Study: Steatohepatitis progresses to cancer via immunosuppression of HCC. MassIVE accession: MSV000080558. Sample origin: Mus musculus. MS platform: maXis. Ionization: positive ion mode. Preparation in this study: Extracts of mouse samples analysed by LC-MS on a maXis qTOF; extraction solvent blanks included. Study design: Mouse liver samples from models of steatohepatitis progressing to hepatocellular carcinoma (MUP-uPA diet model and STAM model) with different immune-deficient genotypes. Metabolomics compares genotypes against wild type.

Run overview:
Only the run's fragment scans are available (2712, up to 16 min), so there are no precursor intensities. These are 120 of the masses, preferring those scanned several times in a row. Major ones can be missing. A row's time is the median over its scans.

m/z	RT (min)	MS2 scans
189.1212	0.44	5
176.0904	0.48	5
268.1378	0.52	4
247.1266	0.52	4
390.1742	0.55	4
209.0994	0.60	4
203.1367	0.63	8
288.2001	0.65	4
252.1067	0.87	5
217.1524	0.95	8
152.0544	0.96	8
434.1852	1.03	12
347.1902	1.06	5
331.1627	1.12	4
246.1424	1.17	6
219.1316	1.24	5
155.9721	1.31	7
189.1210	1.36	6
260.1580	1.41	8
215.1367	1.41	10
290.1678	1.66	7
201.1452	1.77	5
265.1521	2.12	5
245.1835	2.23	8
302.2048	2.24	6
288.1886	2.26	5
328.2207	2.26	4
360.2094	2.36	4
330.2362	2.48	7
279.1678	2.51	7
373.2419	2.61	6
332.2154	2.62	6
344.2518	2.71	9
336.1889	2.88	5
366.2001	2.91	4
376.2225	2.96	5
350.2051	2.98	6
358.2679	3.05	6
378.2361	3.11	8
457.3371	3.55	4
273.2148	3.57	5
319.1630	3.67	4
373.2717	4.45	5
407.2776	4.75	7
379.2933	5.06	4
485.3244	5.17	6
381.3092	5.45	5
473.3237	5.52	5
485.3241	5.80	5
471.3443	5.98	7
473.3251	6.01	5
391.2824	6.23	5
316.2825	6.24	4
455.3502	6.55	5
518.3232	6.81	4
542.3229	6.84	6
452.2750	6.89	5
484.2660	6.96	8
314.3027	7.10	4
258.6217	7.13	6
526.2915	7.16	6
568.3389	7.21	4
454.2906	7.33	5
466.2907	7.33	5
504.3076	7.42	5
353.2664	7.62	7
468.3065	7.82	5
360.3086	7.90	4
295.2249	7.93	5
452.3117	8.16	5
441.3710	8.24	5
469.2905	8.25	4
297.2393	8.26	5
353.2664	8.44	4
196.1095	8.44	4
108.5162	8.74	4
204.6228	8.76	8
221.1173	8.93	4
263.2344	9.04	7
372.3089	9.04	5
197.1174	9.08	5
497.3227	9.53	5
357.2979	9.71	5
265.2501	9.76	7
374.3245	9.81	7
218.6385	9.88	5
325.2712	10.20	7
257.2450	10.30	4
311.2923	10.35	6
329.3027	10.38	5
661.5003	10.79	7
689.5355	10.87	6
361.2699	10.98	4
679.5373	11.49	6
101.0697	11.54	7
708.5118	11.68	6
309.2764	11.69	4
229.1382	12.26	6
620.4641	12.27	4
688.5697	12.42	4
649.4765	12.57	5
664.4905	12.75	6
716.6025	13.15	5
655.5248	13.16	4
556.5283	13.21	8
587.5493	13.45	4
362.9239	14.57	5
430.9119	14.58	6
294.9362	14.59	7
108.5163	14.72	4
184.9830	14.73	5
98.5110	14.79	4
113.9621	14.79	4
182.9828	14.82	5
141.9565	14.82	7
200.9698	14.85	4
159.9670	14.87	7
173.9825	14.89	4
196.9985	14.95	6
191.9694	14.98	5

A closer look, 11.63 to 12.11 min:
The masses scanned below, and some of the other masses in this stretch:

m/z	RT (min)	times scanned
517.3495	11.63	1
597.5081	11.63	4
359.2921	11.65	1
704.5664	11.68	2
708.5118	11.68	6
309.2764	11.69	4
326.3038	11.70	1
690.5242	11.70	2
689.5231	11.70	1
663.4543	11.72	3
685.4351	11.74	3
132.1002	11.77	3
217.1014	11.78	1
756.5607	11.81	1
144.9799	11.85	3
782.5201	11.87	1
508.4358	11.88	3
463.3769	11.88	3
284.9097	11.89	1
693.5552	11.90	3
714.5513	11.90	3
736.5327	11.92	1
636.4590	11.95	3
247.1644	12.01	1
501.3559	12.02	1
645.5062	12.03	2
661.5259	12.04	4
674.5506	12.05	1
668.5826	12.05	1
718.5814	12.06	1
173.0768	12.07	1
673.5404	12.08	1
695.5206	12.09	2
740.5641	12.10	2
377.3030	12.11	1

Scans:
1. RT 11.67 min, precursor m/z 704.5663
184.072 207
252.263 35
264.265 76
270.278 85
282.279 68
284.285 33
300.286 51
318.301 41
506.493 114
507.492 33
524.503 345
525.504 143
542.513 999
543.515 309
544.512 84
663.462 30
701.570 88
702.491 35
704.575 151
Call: Likely formula C39H77NO9 ([M+H]+, ion C39H78NO9+). Confidence 0.90. Class: Sphingolipids.
Peaks: 542.513: C33H68NO4+; 524.503: C33H66NO3+; 506.493: C33H64NO2+; 300.286: C18H38NO2+; 282.279: C18H36NO+; 270.278: C17H36NO+; 264.265: C18H34N+

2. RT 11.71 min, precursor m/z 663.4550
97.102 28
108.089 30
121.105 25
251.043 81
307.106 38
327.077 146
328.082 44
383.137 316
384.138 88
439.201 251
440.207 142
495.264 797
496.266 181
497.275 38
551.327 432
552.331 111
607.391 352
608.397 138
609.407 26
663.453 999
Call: Putatively Tris(2,4-di-tert-butylphenyl)phosphate (C42H63O4P, [M+H]+): CC(C)(C)c1ccc(OP(=O)(Oc2ccc(C(C)(C)C)cc2C(C)(C)C)Oc2ccc(C(C)(C)C)cc2C(C)(C)C)c(C(C)(C)C)c1 Regioisomers cannot be ruled out by MS2. (Organic acids and derivatives / Organic phosphoric acids and derivatives).
Peaks: 663.453: C42H64O4P+ precursor; 607.391: C38H56O4P+ (C4H8 lost); 551.327: C34H48O4P+; 497.275: C30H42O4P+; 495.264: C30H40O4P+; 439.201: C26H32O4P+; 383.137: C22H24O4P+

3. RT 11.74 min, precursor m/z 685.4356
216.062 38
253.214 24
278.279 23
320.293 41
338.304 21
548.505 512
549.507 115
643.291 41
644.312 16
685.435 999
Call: Appears at about the same time as scan 2, and together they fit one molecule, C42H63O4P, as [M+H]+ there and [M+Na]+ here. That would make the ion C42H63NaO4P+.

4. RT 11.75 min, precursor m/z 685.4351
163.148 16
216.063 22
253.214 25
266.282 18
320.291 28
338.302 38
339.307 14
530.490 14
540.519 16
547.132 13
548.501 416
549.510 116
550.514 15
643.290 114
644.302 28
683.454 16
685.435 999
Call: Appears at about the same time as scan 2, and together they fit one molecule, C42H63O4P, as [M+H]+ there and [M+Na]+ here. So this ion is probably C42H63NaO4P+.

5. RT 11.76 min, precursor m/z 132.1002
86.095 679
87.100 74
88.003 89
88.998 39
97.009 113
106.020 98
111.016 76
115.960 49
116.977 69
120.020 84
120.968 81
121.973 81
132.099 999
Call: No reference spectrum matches. Formula: undetermined. Precursor loses CH2O2 to 86.095. By mass alone: 86.095 C5H12N+.

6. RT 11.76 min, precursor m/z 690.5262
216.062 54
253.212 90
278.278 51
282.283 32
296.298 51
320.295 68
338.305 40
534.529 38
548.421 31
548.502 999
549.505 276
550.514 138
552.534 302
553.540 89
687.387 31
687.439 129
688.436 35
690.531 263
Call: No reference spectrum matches. Formula candidates: C41H72NO7+, score 0.25.

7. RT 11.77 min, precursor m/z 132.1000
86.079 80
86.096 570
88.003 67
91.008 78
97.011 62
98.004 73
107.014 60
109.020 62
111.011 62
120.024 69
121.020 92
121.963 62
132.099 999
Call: Best ion formula, uncertain: C6H14NO2+. This scan alone may not settle the call.

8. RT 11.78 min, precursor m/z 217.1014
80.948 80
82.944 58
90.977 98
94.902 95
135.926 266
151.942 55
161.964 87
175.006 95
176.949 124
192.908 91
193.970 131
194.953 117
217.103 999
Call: Likely inorganic or metal-containing ion. This scan alone may not settle the call. Confidence 0.68.

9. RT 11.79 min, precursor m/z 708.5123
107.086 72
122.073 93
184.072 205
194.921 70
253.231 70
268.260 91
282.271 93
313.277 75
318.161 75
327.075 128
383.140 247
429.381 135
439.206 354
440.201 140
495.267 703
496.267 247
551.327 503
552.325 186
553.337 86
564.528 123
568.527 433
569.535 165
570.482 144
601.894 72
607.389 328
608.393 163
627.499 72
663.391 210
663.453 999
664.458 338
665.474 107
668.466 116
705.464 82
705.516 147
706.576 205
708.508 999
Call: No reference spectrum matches. Formula candidates: C37H75NO9P+, score 0.19. Precursor loses C2H7N to 663.453. By mass alone: 107.086 C8H11+.

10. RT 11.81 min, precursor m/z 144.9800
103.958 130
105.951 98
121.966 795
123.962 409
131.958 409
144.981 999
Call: Likely inorganic or metal-containing ion. Confidence 0.80.

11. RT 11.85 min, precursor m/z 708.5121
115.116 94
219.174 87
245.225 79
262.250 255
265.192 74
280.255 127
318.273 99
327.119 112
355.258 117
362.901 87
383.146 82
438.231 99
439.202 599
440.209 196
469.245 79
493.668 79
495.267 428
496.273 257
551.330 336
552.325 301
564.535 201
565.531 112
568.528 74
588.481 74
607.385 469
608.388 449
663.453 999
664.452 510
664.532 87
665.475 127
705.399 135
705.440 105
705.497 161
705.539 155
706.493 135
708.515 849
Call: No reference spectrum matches. Formula candidates: C37H75NO9P+, score 0.24. Precursor loses C2H7N to 663.453.

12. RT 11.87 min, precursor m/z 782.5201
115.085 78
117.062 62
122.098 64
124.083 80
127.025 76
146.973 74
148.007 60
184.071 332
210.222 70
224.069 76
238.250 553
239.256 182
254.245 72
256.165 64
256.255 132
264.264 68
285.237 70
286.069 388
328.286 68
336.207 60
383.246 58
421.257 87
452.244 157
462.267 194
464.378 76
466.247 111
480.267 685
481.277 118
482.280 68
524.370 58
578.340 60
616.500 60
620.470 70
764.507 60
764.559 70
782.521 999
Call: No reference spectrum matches. Formula: undetermined. Precursor loses C6H10O5 to 620.470. By mass alone: 115.085 C5H11N2O+.

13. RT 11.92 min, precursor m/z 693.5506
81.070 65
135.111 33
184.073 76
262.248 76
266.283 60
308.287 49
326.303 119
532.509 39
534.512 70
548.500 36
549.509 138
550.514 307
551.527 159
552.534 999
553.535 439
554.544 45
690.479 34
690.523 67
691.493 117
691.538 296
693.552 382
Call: Ion formula C37H78N2O7P+; adduct and structure open. Confidence 0.98. Class: Organic phosphoric acids and derivatives.
Peaks: 693.552: C37H78N2O7P+ precursor; 554.544: C35H72NO3+; 550.514: C35H68NO3+; 326.303: C20H40NO2+; 266.283: C18H36N+; 81.070: C6H9+

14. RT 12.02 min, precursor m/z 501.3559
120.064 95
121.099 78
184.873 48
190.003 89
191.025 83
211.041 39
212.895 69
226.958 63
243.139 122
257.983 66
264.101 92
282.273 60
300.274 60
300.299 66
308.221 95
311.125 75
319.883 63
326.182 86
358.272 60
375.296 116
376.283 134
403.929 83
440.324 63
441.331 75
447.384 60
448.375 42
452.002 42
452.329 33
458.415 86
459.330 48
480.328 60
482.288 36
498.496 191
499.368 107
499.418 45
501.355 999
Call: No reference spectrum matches. Formula: undetermined. Precursor loses C2H4O2 to 441.331. By mass alone: 120.064 C4H10NO3+.

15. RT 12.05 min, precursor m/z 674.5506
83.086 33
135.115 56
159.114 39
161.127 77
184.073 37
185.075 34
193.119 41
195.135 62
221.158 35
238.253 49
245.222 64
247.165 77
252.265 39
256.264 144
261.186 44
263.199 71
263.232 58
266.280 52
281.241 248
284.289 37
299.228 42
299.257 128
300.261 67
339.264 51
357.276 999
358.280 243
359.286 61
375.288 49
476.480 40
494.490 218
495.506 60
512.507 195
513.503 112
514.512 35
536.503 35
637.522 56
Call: A weak lead: HexCer 32:0;O2, C38H75NO8, [M+H]+. Confidence 0.58.
Peaks: 513.503: C36H65O+; 495.506: C33H67O2+; 494.490: C32H64NO2+; 476.480: C32H62NO+; 357.276: C24H37O2+; 339.264: C24H35O+; 299.257: C18H35O3+; 266.280: C18H36N+; 263.232: C18H31O+; 263.199: C17H27O2+; 247.165: C16H23O2+; 245.222: C18H29+; 195.135: C12H19O2+; 193.119: C12H17O2+; 135.115: C10H15+

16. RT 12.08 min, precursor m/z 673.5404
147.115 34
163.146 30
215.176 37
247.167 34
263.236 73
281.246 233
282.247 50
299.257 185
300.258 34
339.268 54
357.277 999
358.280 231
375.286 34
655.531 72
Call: [M+H]+ of C42H72O6; probably CCCCCCCCC=CCCCCCCCC(=O)OC1CCC2(C)C(C1)CC(O)C1C2CC(O)C2(C)C(C(C)CCC(=O)O)CCC12 or a near isomer. Confidence 0.78.
Peaks: 357.277: C24H37O2+; 339.268: C24H35O+; 299.257: C18H35O3+; 281.246: C18H33O2+; 263.236: C18H31O+

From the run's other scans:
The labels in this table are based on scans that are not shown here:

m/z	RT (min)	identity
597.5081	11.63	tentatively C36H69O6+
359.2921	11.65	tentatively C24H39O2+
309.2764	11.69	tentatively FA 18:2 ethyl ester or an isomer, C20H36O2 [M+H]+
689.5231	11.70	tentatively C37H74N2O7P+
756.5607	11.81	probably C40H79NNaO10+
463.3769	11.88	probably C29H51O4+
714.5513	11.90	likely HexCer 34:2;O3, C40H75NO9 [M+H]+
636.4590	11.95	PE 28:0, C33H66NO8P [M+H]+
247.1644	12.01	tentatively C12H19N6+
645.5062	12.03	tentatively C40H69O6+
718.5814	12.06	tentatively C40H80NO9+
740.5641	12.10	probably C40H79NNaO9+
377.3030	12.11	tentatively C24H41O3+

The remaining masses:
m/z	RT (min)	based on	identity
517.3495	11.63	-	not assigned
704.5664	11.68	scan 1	probably C39H77NO9 [M+H]+
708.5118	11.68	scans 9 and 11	not assigned
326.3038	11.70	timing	probably [M+NH4]+ of the molecule that gives 309.2764 (tentatively FA 18:2 ethyl ester or an isomer)
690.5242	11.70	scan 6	not assigned
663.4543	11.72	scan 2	putatively Tris(2,4-di-tert-butylphenyl)phosphate, C42H63O4P [M+H]+, usually a lab contaminant
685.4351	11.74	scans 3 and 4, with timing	probably [M+Na]+ of the molecule that gives 663.4543 (putatively Tris(2,4-di-tert-butylphenyl)phosphate), usually a lab contaminant
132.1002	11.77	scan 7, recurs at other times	tentatively C6H14NO2+ (perhaps background, or a peak's tail)
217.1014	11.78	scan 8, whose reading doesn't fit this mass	not assigned
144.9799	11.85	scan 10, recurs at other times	probably an inorganic or metal-containing ion (perhaps background, or a peak's tail)
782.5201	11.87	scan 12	not assigned
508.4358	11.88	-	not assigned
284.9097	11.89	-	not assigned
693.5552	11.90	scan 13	C37H78N2O7P+
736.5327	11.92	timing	probably [M+Na]+ of the molecule that gives 714.5513 (likely HexCer 34:2;O3)
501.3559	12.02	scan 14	not assigned
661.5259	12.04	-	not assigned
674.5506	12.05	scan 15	tentatively HexCer 32:0;O2, C38H75NO8 [M+H]+
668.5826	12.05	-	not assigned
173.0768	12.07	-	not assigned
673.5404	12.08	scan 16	likely CCCCCCCCC=CCCCCCCCC(=O)OC1CCC2(C)C(C1)CC(O)C1C2CC(O)C2(C)C(C(C)CCC(=O)O)CCC12 or an isomer, C42H72O6 [M+H]+
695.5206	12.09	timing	probably [M+Na]+ of the molecule that gives 673.5404 (C42H72O6)

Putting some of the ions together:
- At 11.69 min, 2 masses probably come from one molecule, tentatively FA 18:2 ethyl ester or an isomer (C20H36O2): 309.2764 [M+H]+ and 326.3038 [M+NH4]+.
- At 11.72 min, 2 masses probably come from one molecule, putatively Tris(2,4-di-tert-butylphenyl)phosphate (C42H63O4P), usually a lab contaminant: 663.4543 [M+H]+ and 685.4351 [M+Na]+.
- At 11.90 min, 2 masses probably come from one molecule, likely HexCer 34:2;O3 (C40H75NO9): 714.5513 [M+H]+ and 736.5327 [M+Na]+.
- At 12.08 min, 2 masses probably come from one molecule, likely CCCCCCCCC=CCCCCCCCC(=O)OC1CCC2(C)C(C1)CC(O)C1C2CC(O)C2(C)C(C(C)CCC(=O)O)CCC12 or an isomer (C42H72O6): 673.5404 [M+H]+ and 695.5206 [M+Na]+.